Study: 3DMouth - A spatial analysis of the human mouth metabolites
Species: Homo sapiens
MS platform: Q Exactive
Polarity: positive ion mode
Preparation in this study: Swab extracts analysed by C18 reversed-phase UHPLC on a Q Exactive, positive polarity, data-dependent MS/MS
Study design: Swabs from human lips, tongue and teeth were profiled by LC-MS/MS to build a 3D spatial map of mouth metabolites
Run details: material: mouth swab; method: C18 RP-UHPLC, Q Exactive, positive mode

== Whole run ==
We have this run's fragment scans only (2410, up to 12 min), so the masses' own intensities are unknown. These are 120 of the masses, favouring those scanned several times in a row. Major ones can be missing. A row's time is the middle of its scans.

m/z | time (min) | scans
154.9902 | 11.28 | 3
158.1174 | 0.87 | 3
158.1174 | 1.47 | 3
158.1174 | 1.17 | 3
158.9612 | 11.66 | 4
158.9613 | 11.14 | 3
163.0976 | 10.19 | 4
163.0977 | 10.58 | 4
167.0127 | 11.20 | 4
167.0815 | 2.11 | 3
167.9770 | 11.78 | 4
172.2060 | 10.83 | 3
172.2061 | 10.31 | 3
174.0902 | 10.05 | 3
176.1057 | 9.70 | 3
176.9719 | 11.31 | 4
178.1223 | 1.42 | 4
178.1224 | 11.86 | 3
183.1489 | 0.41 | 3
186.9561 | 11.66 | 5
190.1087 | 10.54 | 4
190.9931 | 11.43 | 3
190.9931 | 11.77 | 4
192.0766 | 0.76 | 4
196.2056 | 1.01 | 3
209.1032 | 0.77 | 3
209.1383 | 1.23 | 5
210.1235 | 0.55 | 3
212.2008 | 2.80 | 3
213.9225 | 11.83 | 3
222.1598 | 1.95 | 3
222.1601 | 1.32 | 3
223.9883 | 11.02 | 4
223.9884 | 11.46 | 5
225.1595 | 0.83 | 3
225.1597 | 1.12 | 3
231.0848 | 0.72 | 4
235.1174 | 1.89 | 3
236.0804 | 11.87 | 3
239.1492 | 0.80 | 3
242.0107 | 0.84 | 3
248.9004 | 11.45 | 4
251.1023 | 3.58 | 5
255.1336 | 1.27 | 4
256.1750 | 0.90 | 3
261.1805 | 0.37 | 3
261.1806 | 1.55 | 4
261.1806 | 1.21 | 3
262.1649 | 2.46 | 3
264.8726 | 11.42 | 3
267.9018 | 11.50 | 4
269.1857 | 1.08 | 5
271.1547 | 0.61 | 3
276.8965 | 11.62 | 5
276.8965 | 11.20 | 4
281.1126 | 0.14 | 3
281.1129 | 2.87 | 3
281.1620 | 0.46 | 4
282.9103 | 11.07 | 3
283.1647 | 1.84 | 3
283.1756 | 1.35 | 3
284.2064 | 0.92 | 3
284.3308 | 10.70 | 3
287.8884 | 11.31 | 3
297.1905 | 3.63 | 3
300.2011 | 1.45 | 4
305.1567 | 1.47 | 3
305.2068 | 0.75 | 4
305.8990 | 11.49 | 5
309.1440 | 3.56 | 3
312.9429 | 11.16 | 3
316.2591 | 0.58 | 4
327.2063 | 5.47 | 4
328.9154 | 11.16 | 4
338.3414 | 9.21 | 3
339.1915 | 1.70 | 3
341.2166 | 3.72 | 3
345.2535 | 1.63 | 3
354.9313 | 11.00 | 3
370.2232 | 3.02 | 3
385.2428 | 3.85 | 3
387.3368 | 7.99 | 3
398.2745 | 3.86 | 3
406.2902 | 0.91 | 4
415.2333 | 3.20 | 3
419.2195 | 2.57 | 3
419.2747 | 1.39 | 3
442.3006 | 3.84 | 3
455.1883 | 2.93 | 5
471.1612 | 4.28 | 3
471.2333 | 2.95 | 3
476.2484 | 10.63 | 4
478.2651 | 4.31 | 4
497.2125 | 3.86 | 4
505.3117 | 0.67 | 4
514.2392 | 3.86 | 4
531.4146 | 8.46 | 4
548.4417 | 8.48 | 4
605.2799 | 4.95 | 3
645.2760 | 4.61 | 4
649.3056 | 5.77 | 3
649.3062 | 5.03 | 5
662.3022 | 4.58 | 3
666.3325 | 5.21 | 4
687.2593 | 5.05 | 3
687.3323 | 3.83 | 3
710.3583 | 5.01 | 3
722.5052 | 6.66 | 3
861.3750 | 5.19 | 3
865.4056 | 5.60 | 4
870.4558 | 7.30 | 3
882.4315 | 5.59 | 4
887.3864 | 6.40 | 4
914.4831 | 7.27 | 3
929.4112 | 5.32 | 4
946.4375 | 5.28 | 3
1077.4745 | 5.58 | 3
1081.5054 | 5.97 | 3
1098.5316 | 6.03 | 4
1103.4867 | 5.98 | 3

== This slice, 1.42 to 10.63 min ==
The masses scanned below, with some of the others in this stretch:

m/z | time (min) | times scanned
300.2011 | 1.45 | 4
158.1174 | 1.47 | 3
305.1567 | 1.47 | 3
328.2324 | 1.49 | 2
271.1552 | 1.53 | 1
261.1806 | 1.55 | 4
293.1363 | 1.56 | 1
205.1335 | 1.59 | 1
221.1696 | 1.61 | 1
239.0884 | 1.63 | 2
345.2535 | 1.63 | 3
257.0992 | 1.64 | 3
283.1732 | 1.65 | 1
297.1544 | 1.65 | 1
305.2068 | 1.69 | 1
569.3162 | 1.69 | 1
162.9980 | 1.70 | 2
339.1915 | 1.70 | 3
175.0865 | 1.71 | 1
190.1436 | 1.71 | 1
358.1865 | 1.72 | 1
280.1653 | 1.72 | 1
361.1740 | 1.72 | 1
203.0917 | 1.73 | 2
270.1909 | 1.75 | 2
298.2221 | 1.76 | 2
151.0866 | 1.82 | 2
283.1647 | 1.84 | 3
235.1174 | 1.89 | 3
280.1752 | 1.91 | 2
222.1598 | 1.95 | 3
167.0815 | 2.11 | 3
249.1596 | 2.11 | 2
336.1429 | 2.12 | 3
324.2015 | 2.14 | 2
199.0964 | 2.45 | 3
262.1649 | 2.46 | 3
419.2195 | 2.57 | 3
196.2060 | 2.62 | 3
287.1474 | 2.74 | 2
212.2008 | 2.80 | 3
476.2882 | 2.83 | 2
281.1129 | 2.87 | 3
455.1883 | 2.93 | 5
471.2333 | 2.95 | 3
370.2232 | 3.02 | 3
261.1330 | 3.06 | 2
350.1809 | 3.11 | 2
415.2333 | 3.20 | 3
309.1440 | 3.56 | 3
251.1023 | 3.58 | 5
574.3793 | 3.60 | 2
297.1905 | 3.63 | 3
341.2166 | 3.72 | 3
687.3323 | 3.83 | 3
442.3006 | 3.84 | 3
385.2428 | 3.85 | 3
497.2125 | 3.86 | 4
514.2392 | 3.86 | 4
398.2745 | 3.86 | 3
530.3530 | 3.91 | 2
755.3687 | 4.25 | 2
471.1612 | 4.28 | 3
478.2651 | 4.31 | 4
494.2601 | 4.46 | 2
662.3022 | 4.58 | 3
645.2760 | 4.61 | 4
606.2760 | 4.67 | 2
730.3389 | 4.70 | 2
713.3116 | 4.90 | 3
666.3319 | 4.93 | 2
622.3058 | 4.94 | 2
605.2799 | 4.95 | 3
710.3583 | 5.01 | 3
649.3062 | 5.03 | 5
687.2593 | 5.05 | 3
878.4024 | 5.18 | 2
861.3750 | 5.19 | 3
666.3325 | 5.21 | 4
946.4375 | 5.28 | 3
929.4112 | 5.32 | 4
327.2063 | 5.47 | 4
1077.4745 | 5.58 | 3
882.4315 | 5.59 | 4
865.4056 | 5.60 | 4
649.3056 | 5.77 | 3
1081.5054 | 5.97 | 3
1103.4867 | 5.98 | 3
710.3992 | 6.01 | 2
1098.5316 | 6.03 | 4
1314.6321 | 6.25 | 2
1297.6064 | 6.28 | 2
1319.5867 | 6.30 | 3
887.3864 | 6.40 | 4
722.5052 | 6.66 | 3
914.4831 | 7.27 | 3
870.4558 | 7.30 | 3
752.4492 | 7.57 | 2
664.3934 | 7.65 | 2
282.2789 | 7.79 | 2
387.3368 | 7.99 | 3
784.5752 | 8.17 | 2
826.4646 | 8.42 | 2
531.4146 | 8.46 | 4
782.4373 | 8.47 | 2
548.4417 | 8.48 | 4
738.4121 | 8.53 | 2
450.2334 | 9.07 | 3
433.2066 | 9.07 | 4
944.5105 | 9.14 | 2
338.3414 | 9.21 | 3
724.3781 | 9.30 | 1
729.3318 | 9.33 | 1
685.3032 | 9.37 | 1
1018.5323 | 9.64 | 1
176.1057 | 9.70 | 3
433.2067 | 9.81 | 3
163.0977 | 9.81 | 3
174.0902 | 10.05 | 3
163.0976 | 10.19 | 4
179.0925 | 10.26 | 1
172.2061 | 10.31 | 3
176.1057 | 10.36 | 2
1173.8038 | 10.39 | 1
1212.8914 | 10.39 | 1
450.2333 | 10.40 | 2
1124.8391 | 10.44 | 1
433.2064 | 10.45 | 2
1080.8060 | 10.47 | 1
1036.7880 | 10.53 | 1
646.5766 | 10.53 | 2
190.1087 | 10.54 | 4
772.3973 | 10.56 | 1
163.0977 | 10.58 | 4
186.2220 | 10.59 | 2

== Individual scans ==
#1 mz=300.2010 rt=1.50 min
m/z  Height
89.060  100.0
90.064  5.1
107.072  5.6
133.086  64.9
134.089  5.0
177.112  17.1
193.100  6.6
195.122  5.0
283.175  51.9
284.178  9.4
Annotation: [M+NH4]+ of C12H26O7: Hexaethylene glycol, OCCOCCOCCOCCOCCOCCO. Class: Organooxygen compounds.
Annotated peaks:
283.175 C12H27O7+ (loss of NH3)
195.122 C8H19O5+ (*OCCOCCOCCOCCO)
133.086 C6H13O3+ (*CCOCCOCCO)
107.072 C4H11O3+ (*OCCOCCO)
89.060 C4H9O2+ (*CCOCCO)
Possible structures for C12H26O7 [M+NH4]+ (probability):
Hexaethylene glycol, OCCOCCOCCOCCOCCOCCO: 0.93
something else: 0.07

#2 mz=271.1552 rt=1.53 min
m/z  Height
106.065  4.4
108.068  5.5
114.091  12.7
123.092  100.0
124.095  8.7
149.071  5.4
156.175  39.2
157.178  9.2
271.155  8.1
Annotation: C15H19N4O+; most likely C15H18N4O as [M+H]+. No structure assigned.
Annotated peaks:
271.155 precursor
149.071 C8H9N2O+ (loss of C7H10N2)
123.092 C7H11N2+ (loss of C8H8N2O)
114.091 C6H12NO+ (loss of C9H7N3)
106.065 C7H8N+ (loss of C8H11N3O)
Possible structures for C15H18N4O [M+H]+ (probability):
1,3-bis(5-amino-2-methylphenyl)urea, Cc1ccc(N)cc1NC(=O)Nc1cc(N)ccc1C: 0.45
1,3-bis(3-amino-4-methylphenyl)urea, Cc1ccc(NC(=O)Nc2ccc(C)c(N)c2)cc1N: 0.05
1,3-bis(3-amino-2-methylphenyl)urea, Cc1c(N)cccc1NC(=O)Nc1cccc(N)c1C: 0.03
something else: 0.47

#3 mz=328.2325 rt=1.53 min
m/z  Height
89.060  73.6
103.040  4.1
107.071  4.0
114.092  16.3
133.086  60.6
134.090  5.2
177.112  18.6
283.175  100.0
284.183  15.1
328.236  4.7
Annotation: Tentatively CCOCCOCCOCCOCCOCCOCCO (C14H30O7, [M+NH4]+). Class: Organooxygen compounds.
Annotated peaks:
328.236 precursor
283.175 C12H27O7+ (loss of C2H7N)
177.112 C8H17O4+
133.086 C6H13O3+
107.071 C4H11O3+
103.040 C4H7O3+
89.060 C4H9O2+
Possible structures for C14H30O7 [M+NH4]+ (probability):
CCOCCOCCOCCOCCOCCOCCO: 0.61
something else: 0.39

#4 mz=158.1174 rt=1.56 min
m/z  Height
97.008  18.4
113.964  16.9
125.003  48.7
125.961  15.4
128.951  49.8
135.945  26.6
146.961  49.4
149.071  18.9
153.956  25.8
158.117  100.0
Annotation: Ion formula probably C8H16NO2+. The call may need more than this one scan. Much of the strong signal is not assigned to this ion.

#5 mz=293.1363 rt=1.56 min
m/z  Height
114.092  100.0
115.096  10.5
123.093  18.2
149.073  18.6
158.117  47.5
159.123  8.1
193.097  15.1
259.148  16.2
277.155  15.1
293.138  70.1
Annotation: Elutes with scan 2, and the two masses fit one molecule, C15H18N4O, as [M+H]+ there and [M+Na]+ here. The ion is then C15H18N4NaO+.
Annotated peaks:
293.138 precursor
149.073 C8H9N2O+ (loss of C7H9N2Na)
123.093 C7H11N2+ (loss of C8H7N2NaO)
114.092 C6H12NO+ (loss of C9H6N3Na)

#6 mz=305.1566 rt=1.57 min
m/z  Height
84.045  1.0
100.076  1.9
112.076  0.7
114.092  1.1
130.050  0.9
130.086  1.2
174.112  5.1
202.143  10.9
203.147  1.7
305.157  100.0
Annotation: Appears at about the same time as scan 1, and together they fit one molecule, C12H26O7, as [M+NH4]+ there and [M+Na]+ here. That would make the ion C12H26NaO7+.

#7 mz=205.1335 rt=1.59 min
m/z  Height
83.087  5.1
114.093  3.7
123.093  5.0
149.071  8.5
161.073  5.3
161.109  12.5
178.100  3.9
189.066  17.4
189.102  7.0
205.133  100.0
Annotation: Ion formula probably C12H17N2O+.
Annotated peaks:
205.133 precursor
189.102 C11H13N2O+ (loss of CH4)
161.109 C10H13N2+ (loss of C2H4O)
161.073 C9H9N2O+ (loss of C3H8)
149.071 C8H9N2O+ (loss of C4H8)
123.093 C7H11N2+ (loss of C5H6O)
114.093 C6H12NO+ (loss of C6H5N)
83.087 C6H11+ (loss of C6H6N2O)

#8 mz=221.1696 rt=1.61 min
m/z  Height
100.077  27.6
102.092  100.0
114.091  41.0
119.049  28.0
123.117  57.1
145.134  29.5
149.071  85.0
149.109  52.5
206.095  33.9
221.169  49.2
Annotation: No annotation.

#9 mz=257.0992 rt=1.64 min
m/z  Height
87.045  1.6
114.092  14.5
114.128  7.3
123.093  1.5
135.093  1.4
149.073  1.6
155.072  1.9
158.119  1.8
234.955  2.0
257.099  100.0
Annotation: Low-mass fragments fit 123.093 C7H11N2+, 87.045 C4H7O2+.

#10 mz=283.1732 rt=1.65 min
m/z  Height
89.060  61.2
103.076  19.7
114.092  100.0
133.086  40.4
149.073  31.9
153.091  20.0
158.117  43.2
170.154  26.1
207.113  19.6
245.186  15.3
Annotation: Ion formula C12H27O7+; adduct and structure open. This scan alone may not settle the call. Much of the strong signal is not assigned to this ion.

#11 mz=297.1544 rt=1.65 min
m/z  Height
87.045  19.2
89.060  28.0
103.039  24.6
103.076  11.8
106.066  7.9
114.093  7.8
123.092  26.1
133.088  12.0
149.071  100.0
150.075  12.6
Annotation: Ion formula probably C12H25O8+. This scan alone may not settle the call. Much of the strong signal is not assigned to this ion.

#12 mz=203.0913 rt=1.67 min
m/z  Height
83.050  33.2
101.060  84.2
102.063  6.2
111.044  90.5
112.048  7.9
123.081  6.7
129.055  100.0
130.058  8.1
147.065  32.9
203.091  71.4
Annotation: C9H15O5+; most likely C9H14O5 as [M+H]+. No structure assigned.
Annotated peaks:
203.091 precursor
147.065 C6H11O4+ (loss of C3H4O)
129.055 C6H9O3+ (loss of C3H6O2)
123.081 C8H11O+ (loss of CH4O4)
111.044 C6H7O2+ (loss of C3H8O3)
101.060 C5H9O2+ (loss of C4H6O3)
83.050 C5H7O+ (loss of C4H8O4)
Possible structures (probability):
6-(2,3-dihydroxypropoxy)-6-oxohexanoic acid, O=C(O)CCCCC(=O)OCC(O)CO as [M+H-H2O]+: 0.09
6-(oxiran-2-ylmethoxy)-6-oxohexanoic acid, O=C(O)CCCCC(=O)OCC1CO1 as [M+H]+: 0.03
O=C1CCCCC(=O)OCC(O)CO1 as [M+H]+ (in silico): 0.03
something else: 0.85

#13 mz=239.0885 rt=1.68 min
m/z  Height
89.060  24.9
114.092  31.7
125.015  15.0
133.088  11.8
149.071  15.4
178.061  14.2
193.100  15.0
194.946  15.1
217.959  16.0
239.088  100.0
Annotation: Ion formula probably C10H16NaO5+. This ion alone may not settle the call.

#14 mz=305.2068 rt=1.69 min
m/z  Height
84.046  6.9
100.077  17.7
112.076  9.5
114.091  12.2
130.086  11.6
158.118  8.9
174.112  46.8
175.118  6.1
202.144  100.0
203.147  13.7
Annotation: Ranked ion formulas (unconfirmed): C14H29N2O5+ 0.88. The first would be C14H28N2O5 as [M+H]+. Under C14H29N2O5+: fragments: 202.144 C10H20NO3+, 174.112 C8H16NO3+, 158.118 C8H16NO2+, 130.086 C6H12NO2+, 114.091 C6H12NO+, 112.076 C6H10NO+, 100.077 C5H10NO+, 84.046 C4H6NO+.

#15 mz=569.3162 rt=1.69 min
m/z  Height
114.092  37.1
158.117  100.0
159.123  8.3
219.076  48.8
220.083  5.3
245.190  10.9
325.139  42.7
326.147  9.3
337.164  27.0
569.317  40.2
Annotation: Ion formula probably C27H45N4O9+.
Annotated peaks:
569.317 precursor
326.147 C12H24NO9+
245.190 C17H25O+
220.083 C8H14NO6+
219.076 C11H11N2O3+
158.117 C8H16NO2+
114.092 C6H12NO+

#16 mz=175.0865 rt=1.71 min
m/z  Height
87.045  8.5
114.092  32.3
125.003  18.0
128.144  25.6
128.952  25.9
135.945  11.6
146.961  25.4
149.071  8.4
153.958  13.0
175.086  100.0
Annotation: Not annotated.

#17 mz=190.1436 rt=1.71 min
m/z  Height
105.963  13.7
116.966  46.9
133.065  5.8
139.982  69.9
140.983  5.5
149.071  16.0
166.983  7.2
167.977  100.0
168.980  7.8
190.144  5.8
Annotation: Ion formula probably C9H20NO3+. The call may need more than this one scan. Much of the strong signal is not assigned to this ion.

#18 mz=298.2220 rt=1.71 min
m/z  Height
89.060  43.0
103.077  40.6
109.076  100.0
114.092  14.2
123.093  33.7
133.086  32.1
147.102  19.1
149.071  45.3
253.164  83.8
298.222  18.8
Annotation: C13H32NO6+; most likely C13H28O6 as [M+NH4]+. No structure assigned. This scan alone may not settle the call.
Annotated peaks:
298.222 precursor
253.164 C11H25O6+ (loss of C2H7N)
147.102 C7H15O3+
133.086 C6H13O3+
103.077 C5H11O2+
89.060 C4H9O2+

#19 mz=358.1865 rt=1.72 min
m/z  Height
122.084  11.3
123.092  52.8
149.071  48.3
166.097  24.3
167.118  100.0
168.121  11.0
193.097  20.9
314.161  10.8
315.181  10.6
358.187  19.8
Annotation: C18H24N5O3+; most likely C18H23N5O3 as [M+H]+. No structure assigned.
Annotated peaks:
358.187 precursor
315.181 C17H23N4O2+ (loss of HNCO)
314.161 C16H20N5O2+ (loss of C2H4O)
193.097 C10H13N2O2+ (loss of C8H11N3O)
167.118 C9H15N2O+ (loss of C9H9N3O2)
166.097 C8H12N3O+ (loss of C10H12N2O2)
149.071 C8H9N2O+
123.092 C7H11N2+

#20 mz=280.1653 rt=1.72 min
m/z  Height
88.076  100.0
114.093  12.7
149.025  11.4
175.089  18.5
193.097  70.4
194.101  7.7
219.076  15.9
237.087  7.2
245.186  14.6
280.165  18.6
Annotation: Ion formula probably C14H22N3O3+.
Annotated peaks:
280.165 precursor
193.097 C10H13N2O2+ (loss of C4H9NO)
175.089 C10H11N2O+ (loss of C4H11NO2)
149.025 C8H5O3+ (loss of C6H17N3)
114.093 C6H12NO+ (loss of C8H10N2O2)
88.076 C4H10NO+ (loss of C10H12N2O2)

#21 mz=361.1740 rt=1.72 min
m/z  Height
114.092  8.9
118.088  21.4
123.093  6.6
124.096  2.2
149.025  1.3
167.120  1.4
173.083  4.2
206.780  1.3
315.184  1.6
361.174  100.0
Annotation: C17H26N2NaO5+; most likely C17H26N2O5 as [M+Na]+. No structure assigned. This ion alone may not settle the call.
Annotated peaks:
361.174 precursor
173.083 C8H13O4+ (loss of C9H13N2NaO)
167.120 C9H15N2O+ (loss of C8H11NaO4)
149.025 C8H5O3+
123.093 C7H11N2+
118.088 C5H12NO2+
114.092 C6H12NO+

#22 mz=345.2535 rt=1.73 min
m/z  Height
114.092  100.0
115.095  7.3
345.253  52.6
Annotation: Ion formula probably C21H33N2O2+.
Annotated peaks:
345.253 precursor
114.092 C6H12NO+

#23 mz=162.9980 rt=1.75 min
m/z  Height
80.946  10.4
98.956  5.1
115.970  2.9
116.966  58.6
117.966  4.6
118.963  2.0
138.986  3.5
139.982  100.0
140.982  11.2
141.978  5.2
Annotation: Reads as inorganic or metal-containing ion.

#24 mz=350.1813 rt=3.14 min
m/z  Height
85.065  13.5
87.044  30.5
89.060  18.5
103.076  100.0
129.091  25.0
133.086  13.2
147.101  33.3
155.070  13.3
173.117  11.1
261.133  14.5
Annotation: C15H28NO8+; most likely C15H24O8 as [M+NH4]+. No structure assigned. This scan alone may not settle the call.
Annotated peaks:
261.133 C12H21O6+ (loss of C3H7NO2)
173.117 C9H17O3+ (loss of C6H11NO5)
147.101 C7H15O3+
133.086 C6H13O3+
129.091 C7H13O2+
103.076 C5H11O2+
89.060 C4H9O2+
87.044 C4H7O2+
85.065 C5H9O+

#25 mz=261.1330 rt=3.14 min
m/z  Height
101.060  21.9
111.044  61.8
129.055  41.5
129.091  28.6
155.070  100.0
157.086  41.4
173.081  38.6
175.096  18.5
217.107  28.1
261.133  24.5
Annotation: Ion formula probably C12H21O6+.
Annotated peaks:
261.133 precursor
217.107 C10H17O5+ (loss of C2H4O)
175.096 C8H15O4+ (loss of C4H6O2)
173.081 C8H13O4+ (loss of C4H8O2)
157.086 C8H13O3+ (loss of C4H8O3)
129.091 C7H13O2+ (loss of C5H8O4)
129.055 C6H9O3+ (loss of C6H12O3)
111.044 C6H7O2+ (loss of C6H14O4)
101.060 C5H9O2+ (loss of C7H12O4)

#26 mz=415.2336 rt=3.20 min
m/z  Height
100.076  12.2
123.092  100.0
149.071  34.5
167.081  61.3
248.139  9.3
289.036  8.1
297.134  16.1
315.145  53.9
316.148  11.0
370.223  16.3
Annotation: Ion formula probably C22H31N4O4+.
Annotated peaks:
315.145 C16H19N4O3+ (loss of C6H12O)
297.134 C16H17N4O2+ (loss of C6H14O2)
248.139 C13H18N3O2+ (loss of C9H13NO2)
167.081 C8H11N2O2+
149.071 C8H9N2O+
123.092 C7H11N2+
100.076 C5H10NO+

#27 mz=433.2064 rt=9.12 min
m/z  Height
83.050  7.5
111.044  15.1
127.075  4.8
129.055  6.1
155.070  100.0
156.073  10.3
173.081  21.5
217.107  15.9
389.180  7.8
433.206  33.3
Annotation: Tentatively 1,4,7,14,17,20-hexaoxacyclohexacosane-8,13,21,26-tetrone, O=C1CCCCC(=O)OCCOCCOC(=O)CCCCC(=O)OCCOCCO1 (C20H32O10, [M+H]+). Class: Carboxylic acids and derivatives.
Annotated peaks:
433.206 precursor
389.180 C18H29O9+ (loss of C2H4O)
217.107 C10H17O5+
173.081 C8H13O4+
129.055 C6H9O3+
127.075 C7H11O2+
111.044 C6H7O2+
83.050 C5H7O+
Possible structures for C20H32O10 [M+H]+ (probability):
1,4,7,14,17,20-hexaoxacyclohexacosane-8,13,21,26-tetrone, O=C1CCCCC(=O)OCCOCCOC(=O)CCCCC(=O)OCCOCCO1: 0.67
something else: 0.33

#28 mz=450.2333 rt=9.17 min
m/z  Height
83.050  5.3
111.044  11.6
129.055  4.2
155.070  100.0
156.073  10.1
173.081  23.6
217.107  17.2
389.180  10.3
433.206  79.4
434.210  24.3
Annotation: Likely 1,4,7,14,17,20-hexaoxacyclohexacosane-8,13,21,26-tetrone, O=C1CCCCC(=O)OCCOCCOC(=O)CCCCC(=O)OCCOCCO1 (C20H32O10, [M+NH4]+). Class: Carboxylic acids and derivatives.
Annotated peaks:
433.206 C20H33O10+ (loss of NH3)
389.180 C18H29O9+ (loss of C2H7NO)
217.107 C10H17O5+
173.081 C8H13O4+
129.055 C6H9O3+
111.044 C6H7O2+
83.050 C5H7O+
Possible structures for C20H32O10 [M+NH4]+ (probability):
1,4,7,14,17,20-hexaoxacyclohexacosane-8,13,21,26-tetrone, O=C1CCCCC(=O)OCCOCCOC(=O)CCCCC(=O)OCCOCCO1: 0.74
something else: 0.26

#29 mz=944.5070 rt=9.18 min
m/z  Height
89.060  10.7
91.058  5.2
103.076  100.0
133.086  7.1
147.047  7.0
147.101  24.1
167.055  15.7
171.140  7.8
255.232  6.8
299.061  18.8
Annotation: Low-mass fragments fit 171.140 C10H19O2+, 89.060 C4H9O2+.

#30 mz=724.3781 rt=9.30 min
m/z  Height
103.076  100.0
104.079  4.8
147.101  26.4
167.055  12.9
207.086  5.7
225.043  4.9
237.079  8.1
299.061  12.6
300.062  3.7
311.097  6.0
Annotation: Ranked ion formulas (unconfirmed): C33H58NO16+ 0.27; C30H62NO16S+ 0.14.

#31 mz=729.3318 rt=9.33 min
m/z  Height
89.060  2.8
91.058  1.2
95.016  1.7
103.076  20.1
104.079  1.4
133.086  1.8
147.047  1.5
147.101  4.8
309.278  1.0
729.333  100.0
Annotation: Low-mass fragments fit 89.060 C4H9O2+.

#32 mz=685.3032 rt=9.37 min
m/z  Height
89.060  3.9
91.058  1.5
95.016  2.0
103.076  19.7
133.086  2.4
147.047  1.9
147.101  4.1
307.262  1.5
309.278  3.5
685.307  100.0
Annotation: Low-mass fragments fit 89.060 C4H9O2+. Possible markers: 89.060 (polyethylene glycol unit).

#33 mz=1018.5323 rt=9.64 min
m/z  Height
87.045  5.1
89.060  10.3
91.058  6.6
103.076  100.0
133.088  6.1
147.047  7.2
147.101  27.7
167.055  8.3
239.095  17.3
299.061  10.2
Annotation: Low-mass fragments fit 89.060 C4H9O2+, 87.045 C4H7O2+.

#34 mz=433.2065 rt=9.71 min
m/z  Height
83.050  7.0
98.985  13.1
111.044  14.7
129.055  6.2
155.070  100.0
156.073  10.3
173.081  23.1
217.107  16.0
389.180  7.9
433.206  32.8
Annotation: Tentatively 1,4,7,14,17,20-hexaoxacyclohexacosane-8,13,21,26-tetrone, O=C1CCCCC(=O)OCCOCCOC(=O)CCCCC(=O)OCCOCCO1 (C20H32O10, [M+H]+). Class: Carboxylic acids and derivatives.
Annotated peaks:
433.206 precursor
389.180 C18H29O9+ (loss of C2H4O)
217.107 C10H17O5+
173.081 C8H13O4+
129.055 C6H9O3+
111.044 C6H7O2+
83.050 C5H7O+
Possible structures for C20H32O10 [M+H]+ (probability):
1,4,7,14,17,20-hexaoxacyclohexacosane-8,13,21,26-tetrone, O=C1CCCCC(=O)OCCOCCOC(=O)CCCCC(=O)OCCOCCO1: 0.67
something else: 0.33

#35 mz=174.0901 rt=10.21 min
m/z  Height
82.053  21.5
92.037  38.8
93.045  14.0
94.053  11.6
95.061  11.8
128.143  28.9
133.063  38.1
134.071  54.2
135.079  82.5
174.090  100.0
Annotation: Not annotated.

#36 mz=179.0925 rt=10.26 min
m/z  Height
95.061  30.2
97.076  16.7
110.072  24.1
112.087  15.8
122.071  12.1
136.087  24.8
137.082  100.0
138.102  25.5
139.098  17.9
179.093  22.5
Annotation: C8H11N4O+; most likely C8H10N4O as [M+H]+. No structure assigned.
Annotated peaks:
179.093 precursor
137.082 C6H9N4+ (loss of C2H2O)
136.087 C7H10N3+ (loss of HNCO)
122.071 C6H8N3+ (loss of C2H3NO)
112.087 C5H10N3+ (loss of C3HNO)
110.072 C5H8N3+ (loss of C3H3NO)
97.076 C5H9N2+ (loss of C3H2N2O)
95.061 C5H7N2+ (loss of C3H4N2O)

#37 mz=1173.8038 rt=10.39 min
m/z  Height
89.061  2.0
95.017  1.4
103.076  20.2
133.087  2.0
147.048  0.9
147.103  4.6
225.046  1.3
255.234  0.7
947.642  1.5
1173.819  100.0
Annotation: Ion formula probably C58H118NaO21+.
Annotated peaks:
1173.819 precursor
147.103 C7H15O3+
133.087 C6H13O3+
103.076 C5H11O2+
89.061 C4H9O2+

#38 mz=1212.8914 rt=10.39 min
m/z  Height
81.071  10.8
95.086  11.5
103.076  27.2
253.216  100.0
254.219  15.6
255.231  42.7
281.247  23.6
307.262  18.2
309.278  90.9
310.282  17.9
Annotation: Low-mass fragments fit 81.071 C6H9+.

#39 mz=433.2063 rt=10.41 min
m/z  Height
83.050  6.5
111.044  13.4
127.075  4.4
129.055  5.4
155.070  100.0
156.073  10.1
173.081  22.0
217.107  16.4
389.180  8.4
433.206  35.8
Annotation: Tentatively 1,4,7,14,17,20-hexaoxacyclohexacosane-8,13,21,26-tetrone, O=C1CCCCC(=O)OCCOCCOC(=O)CCCCC(=O)OCCOCCO1 (C20H32O10, [M+H]+). Class: Carboxylic acids and derivatives.
Annotated peaks:
433.206 precursor
389.180 C18H29O9+ (loss of C2H4O)
217.107 C10H17O5+
173.081 C8H13O4+
129.055 C6H9O3+
127.075 C7H11O2+
111.044 C6H7O2+
83.050 C5H7O+
Possible structures for C20H32O10 [M+H]+ (probability):
1,4,7,14,17,20-hexaoxacyclohexacosane-8,13,21,26-tetrone, O=C1CCCCC(=O)OCCOCCOC(=O)CCCCC(=O)OCCOCCO1: 0.67
something else: 0.33

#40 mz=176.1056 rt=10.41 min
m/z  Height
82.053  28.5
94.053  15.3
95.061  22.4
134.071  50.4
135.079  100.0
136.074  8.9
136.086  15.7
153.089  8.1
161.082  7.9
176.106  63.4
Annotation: Ranked ion formulas (unconfirmed): C11H14NO+ 0.36.

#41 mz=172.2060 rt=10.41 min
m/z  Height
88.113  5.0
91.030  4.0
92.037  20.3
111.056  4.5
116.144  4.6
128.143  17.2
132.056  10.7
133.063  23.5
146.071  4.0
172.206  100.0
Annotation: Ion formula probably C11H26N+. The call may need more than this one scan.

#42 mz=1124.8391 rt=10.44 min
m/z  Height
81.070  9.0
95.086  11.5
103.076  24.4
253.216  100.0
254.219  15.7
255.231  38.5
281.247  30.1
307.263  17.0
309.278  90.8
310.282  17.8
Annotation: No confident match or formula.

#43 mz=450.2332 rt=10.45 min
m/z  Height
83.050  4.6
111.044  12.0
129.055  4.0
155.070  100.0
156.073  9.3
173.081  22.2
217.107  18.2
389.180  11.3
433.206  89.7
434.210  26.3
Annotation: Likely 1,4,7,14,17,20-hexaoxacyclohexacosane-8,13,21,26-tetrone, O=C1CCCCC(=O)OCCOCCOC(=O)CCCCC(=O)OCCOCCO1 (C20H32O10, [M+NH4]+). Class: Carboxylic acids and derivatives.
Annotated peaks:
433.206 C20H33O10+ (loss of NH3)
389.180 C18H29O9+ (loss of C2H7NO)
217.107 C10H17O5+
173.081 C8H13O4+
129.055 C6H9O3+
111.044 C6H7O2+
83.050 C5H7O+
Possible structures for C20H32O10 [M+NH4]+ (probability):
1,4,7,14,17,20-hexaoxacyclohexacosane-8,13,21,26-tetrone, O=C1CCCCC(=O)OCCOCCOC(=O)CCCCC(=O)OCCOCCO1: 0.74
something else: 0.26

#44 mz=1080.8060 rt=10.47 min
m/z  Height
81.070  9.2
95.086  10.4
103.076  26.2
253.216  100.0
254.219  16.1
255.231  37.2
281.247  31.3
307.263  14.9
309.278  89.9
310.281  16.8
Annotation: Unassigned.

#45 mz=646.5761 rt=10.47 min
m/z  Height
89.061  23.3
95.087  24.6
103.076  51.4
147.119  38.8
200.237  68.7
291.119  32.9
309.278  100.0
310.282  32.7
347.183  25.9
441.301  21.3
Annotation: Ion formula probably C41H76NO4+. This scan alone may not settle the call.
Annotated peaks:
309.278 C20H37O2+
200.237 C13H30N+
147.119 C11H15+
103.076 C5H11O2+
95.087 C7H11+

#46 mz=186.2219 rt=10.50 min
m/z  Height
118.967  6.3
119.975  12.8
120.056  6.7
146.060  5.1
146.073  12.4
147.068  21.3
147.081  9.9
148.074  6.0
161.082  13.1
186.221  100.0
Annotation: Ion formula probably C12H28N+. Possibly formed in the source.

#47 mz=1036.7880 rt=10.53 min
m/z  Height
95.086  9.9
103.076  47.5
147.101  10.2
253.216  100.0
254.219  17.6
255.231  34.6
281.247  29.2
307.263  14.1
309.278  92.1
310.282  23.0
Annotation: No annotation.

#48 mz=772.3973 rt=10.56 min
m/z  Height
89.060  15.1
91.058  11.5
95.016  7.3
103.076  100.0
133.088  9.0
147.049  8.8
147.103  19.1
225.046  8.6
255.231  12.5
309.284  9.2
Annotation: Low-mass fragments fit 89.060 C4H9O2+. Possible markers: 89.060 (polyethylene glycol unit).

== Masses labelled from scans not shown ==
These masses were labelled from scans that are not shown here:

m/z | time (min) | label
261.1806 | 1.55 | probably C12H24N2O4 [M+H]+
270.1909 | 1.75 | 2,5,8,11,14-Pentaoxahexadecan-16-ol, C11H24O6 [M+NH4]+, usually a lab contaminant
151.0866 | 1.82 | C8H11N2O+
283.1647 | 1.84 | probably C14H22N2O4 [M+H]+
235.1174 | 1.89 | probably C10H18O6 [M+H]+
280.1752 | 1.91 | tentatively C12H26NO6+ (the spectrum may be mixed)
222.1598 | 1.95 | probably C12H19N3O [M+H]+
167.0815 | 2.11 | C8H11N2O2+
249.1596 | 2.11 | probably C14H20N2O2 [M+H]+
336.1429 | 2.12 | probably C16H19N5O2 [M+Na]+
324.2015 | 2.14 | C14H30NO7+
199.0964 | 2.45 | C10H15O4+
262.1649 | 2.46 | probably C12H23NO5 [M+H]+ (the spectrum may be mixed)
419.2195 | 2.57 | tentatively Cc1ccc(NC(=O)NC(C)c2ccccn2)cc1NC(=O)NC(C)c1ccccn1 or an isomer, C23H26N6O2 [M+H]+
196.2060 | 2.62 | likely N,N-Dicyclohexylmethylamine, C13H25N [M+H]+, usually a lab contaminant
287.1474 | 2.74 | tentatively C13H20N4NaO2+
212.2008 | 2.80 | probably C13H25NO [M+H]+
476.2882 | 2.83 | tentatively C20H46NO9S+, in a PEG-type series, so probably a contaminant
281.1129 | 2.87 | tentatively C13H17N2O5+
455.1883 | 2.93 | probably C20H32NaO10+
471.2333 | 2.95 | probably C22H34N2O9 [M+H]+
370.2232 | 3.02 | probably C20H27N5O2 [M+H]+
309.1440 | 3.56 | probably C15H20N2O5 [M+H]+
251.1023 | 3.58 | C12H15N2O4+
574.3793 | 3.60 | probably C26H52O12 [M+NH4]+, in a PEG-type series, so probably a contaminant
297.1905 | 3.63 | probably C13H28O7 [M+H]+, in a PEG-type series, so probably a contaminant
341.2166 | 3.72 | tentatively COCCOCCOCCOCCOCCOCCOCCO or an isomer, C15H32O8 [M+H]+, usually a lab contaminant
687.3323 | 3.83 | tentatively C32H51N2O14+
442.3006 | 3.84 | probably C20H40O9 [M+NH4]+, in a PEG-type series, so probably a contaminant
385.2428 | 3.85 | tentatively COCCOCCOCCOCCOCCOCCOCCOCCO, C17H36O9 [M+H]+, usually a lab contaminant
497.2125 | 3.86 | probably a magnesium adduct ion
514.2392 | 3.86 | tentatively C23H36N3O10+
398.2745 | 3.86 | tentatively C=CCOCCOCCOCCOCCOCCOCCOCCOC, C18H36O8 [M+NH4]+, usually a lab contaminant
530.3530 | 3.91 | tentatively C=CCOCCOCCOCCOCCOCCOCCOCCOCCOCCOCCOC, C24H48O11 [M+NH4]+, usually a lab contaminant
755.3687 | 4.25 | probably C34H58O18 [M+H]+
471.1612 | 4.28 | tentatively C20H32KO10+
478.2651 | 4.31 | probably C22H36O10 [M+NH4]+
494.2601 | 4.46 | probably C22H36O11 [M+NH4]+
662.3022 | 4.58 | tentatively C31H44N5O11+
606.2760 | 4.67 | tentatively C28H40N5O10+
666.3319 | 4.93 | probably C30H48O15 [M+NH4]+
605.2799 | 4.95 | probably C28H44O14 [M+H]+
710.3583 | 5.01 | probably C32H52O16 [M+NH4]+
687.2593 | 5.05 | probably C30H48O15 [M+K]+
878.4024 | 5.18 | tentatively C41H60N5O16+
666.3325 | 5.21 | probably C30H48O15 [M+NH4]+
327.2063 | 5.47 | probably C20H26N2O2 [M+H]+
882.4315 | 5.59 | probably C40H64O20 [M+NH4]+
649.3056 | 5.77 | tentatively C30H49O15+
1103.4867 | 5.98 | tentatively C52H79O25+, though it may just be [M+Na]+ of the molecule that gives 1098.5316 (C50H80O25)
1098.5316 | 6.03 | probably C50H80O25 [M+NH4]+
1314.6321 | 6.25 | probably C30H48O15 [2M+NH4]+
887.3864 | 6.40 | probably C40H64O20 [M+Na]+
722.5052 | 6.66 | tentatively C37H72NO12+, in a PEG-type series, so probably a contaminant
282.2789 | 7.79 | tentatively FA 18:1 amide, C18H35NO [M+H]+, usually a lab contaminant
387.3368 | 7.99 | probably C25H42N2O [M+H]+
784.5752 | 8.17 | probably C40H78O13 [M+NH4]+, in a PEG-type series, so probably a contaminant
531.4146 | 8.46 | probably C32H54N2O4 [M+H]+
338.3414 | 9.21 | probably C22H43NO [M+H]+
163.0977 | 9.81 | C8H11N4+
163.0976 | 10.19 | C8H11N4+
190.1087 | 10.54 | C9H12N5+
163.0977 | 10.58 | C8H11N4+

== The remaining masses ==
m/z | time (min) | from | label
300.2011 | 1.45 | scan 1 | Hexaethylene glycol, C12H26O7 [M+NH4]+, usually a lab contaminant
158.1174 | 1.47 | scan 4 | tentatively C8H16NO2+ (the spectrum may be mixed)
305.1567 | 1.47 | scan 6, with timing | probably [M+Na]+ of the molecule that gives 300.2011 (Hexaethylene glycol), usually a lab contaminant
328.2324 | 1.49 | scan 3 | tentatively CCOCCOCCOCCOCCOCCOCCO, C14H30O7 [M+NH4]+, usually a lab contaminant
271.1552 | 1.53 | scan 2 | probably C15H18N4O [M+H]+
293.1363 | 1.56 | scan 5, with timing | probably [M+Na]+ of the molecule that gives 271.1552 (C15H18N4O)
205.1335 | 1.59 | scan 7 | tentatively C12H17N2O+
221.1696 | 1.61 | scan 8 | unknown
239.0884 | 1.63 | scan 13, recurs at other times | tentatively C10H16NaO5+ (perhaps background, or a peak's tail)
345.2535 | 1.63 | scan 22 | tentatively C21H33N2O2+
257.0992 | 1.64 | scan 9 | unknown
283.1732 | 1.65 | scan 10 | probably C12H27O7+ (the spectrum may be mixed)
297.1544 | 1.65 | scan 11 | tentatively C12H25O8+ (the spectrum may be mixed)
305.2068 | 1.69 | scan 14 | unknown
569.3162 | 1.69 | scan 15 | tentatively C27H45N4O9+
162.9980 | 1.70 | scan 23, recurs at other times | probably an inorganic or metal-containing ion (perhaps background, or a peak's tail)
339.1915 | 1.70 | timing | probably [M+H]+ of the molecule that gives 361.1740 (C17H26N2O5)
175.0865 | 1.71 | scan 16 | unknown
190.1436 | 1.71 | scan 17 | tentatively C9H20NO3+ (the spectrum may be mixed)
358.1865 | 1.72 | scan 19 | probably C18H23N5O3 [M+H]+
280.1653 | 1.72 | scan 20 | tentatively C14H22N3O3+
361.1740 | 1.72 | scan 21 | probably C17H26N2O5 [M+Na]+
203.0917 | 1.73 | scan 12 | probably C9H14O5 [M+H]+
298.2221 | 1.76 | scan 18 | probably C13H28O6 [M+NH4]+
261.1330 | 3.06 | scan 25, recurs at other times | tentatively C12H21O6+ (perhaps background, or a peak's tail)
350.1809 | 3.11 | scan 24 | probably C15H24O8 [M+NH4]+
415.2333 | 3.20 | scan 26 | tentatively C22H31N4O4+
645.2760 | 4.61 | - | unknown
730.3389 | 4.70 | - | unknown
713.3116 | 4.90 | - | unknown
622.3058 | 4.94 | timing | probably [M+NH4]+ of the molecule that gives 605.2799 (C28H44O14)
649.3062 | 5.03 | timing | probably [M+H]+ of the molecule that gives 687.2593 (C30H48O15)
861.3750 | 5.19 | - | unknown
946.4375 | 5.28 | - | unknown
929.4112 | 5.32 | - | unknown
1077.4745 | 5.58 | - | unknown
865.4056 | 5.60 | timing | probably [M+H]+ of the molecule that gives 882.4315 (C40H64O20)
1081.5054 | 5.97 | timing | probably [M+H]+ of the molecule that gives 1098.5316 (C50H80O25)
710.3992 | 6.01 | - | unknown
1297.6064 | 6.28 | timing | probably [2M+H]+ of the molecule that gives 1314.6321 (C30H48O15)
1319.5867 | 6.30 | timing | probably [2M+Na]+ of the molecule that gives 1314.6321 (C30H48O15)
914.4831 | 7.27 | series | likely an ethoxylated polymer, one of a series 44.026 Da apart in neutral mass
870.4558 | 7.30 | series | likely an ethoxylated polymer, one of a series 44.026 Da apart in neutral mass
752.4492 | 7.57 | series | likely an ethoxylated polymer, one of a series 44.026 Da apart in neutral mass
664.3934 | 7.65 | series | likely an ethoxylated polymer, one of a series 44.026 Da apart in neutral mass
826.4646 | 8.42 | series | likely an ethoxylated polymer, one of a series 44.026 Da apart in neutral mass
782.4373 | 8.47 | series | likely an ethoxylated polymer, one of a series 44.026 Da apart in neutral mass
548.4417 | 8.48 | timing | probably [M+NH4]+ of the molecule that gives 531.4146 (C32H54N2O4)
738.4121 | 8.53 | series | likely an ethoxylated polymer, one of a series 44.026 Da apart in neutral mass
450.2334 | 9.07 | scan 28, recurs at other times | likely 1,4,7,14,17,20-hexaoxacyclohexacosane-8,13,21,26-tetrone, C20H32O10 [M+NH4]+, usually a lab contaminant (perhaps background, or a peak's tail)
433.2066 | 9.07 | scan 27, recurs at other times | tentatively 1,4,7,14,17,20-hexaoxacyclohexacosane-8,13,21,26-tetrone, C20H32O10 [M+H]+, usually a lab contaminant (perhaps background, or a peak's tail)
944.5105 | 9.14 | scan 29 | unknown
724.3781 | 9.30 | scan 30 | unknown
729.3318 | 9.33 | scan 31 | unknown
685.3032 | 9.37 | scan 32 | unknown
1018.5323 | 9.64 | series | likely an ethoxylated polymer, one of a series 44.026 Da apart in neutral mass
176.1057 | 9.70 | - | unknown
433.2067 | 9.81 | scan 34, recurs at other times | tentatively 1,4,7,14,17,20-hexaoxacyclohexacosane-8,13,21,26-tetrone, C20H32O10 [M+H]+, usually a lab contaminant (perhaps background, or a peak's tail)
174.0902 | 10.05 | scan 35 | unknown
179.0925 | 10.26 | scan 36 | probably C8H10N4O [M+H]+
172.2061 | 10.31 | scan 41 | tentatively C11H26N+
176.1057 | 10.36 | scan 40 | unknown
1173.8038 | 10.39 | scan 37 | tentatively C58H118NaO21+
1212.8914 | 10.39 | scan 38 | unknown
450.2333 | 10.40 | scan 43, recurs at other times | likely 1,4,7,14,17,20-hexaoxacyclohexacosane-8,13,21,26-tetrone, C20H32O10 [M+NH4]+, usually a lab contaminant (perhaps background, or a peak's tail)
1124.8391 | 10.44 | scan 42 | unknown
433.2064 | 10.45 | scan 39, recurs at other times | tentatively 1,4,7,14,17,20-hexaoxacyclohexacosane-8,13,21,26-tetrone, C20H32O10 [M+H]+, usually a lab contaminant (perhaps background, or a peak's tail)
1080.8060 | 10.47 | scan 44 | unknown
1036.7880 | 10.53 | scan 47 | unknown
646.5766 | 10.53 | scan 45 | tentatively C41H76NO4+
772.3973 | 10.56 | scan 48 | unknown
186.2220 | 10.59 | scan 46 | tentatively C12H28N+

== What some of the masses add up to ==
- At 1.45 min, 2 masses probably come from one molecule, Hexaethylene glycol (C12H26O7), usually a lab contaminant: 300.2011 [M+NH4]+ and 305.1567 [M+Na]+.
- At 1.53 min, 2 masses probably come from one molecule, C15H18N4O: 271.1552 [M+H]+ and 293.1363 [M+Na]+.
- At 1.72 min, 2 masses probably come from one molecule, C17H26N2O5: 361.1740 [M+Na]+ and 339.1915 [M+H]+.
- At 4.95 min, 2 masses probably come from one molecule, C28H44O14: 605.2799 [M+H]+ and 622.3058 [M+NH4]+.
- At 5.05 min, 2 masses probably come from one molecule, C30H48O15: 687.2593 [M+K]+ and 649.3062 [M+H]+.
- At 5.59 min, 2 masses probably come from one molecule, C40H64O20: 882.4315 [M+NH4]+ and 865.4056 [M+H]+.
- At 6.03 min, 2 masses probably come from one molecule, C50H80O25: 1098.5316 [M+NH4]+ and 1081.5054 [M+H]+.
- At 6.25 min, 3 masses probably come from one molecule, C30H48O15: 1314.6321 [2M+NH4]+, 1297.6064 [2M+H]+ and 1319.5867 [2M+Na]+.
- At 8.46 min, 2 masses probably come from one molecule, C32H54N2O4: 531.4146 [M+H]+ and 548.4417 [M+NH4]+.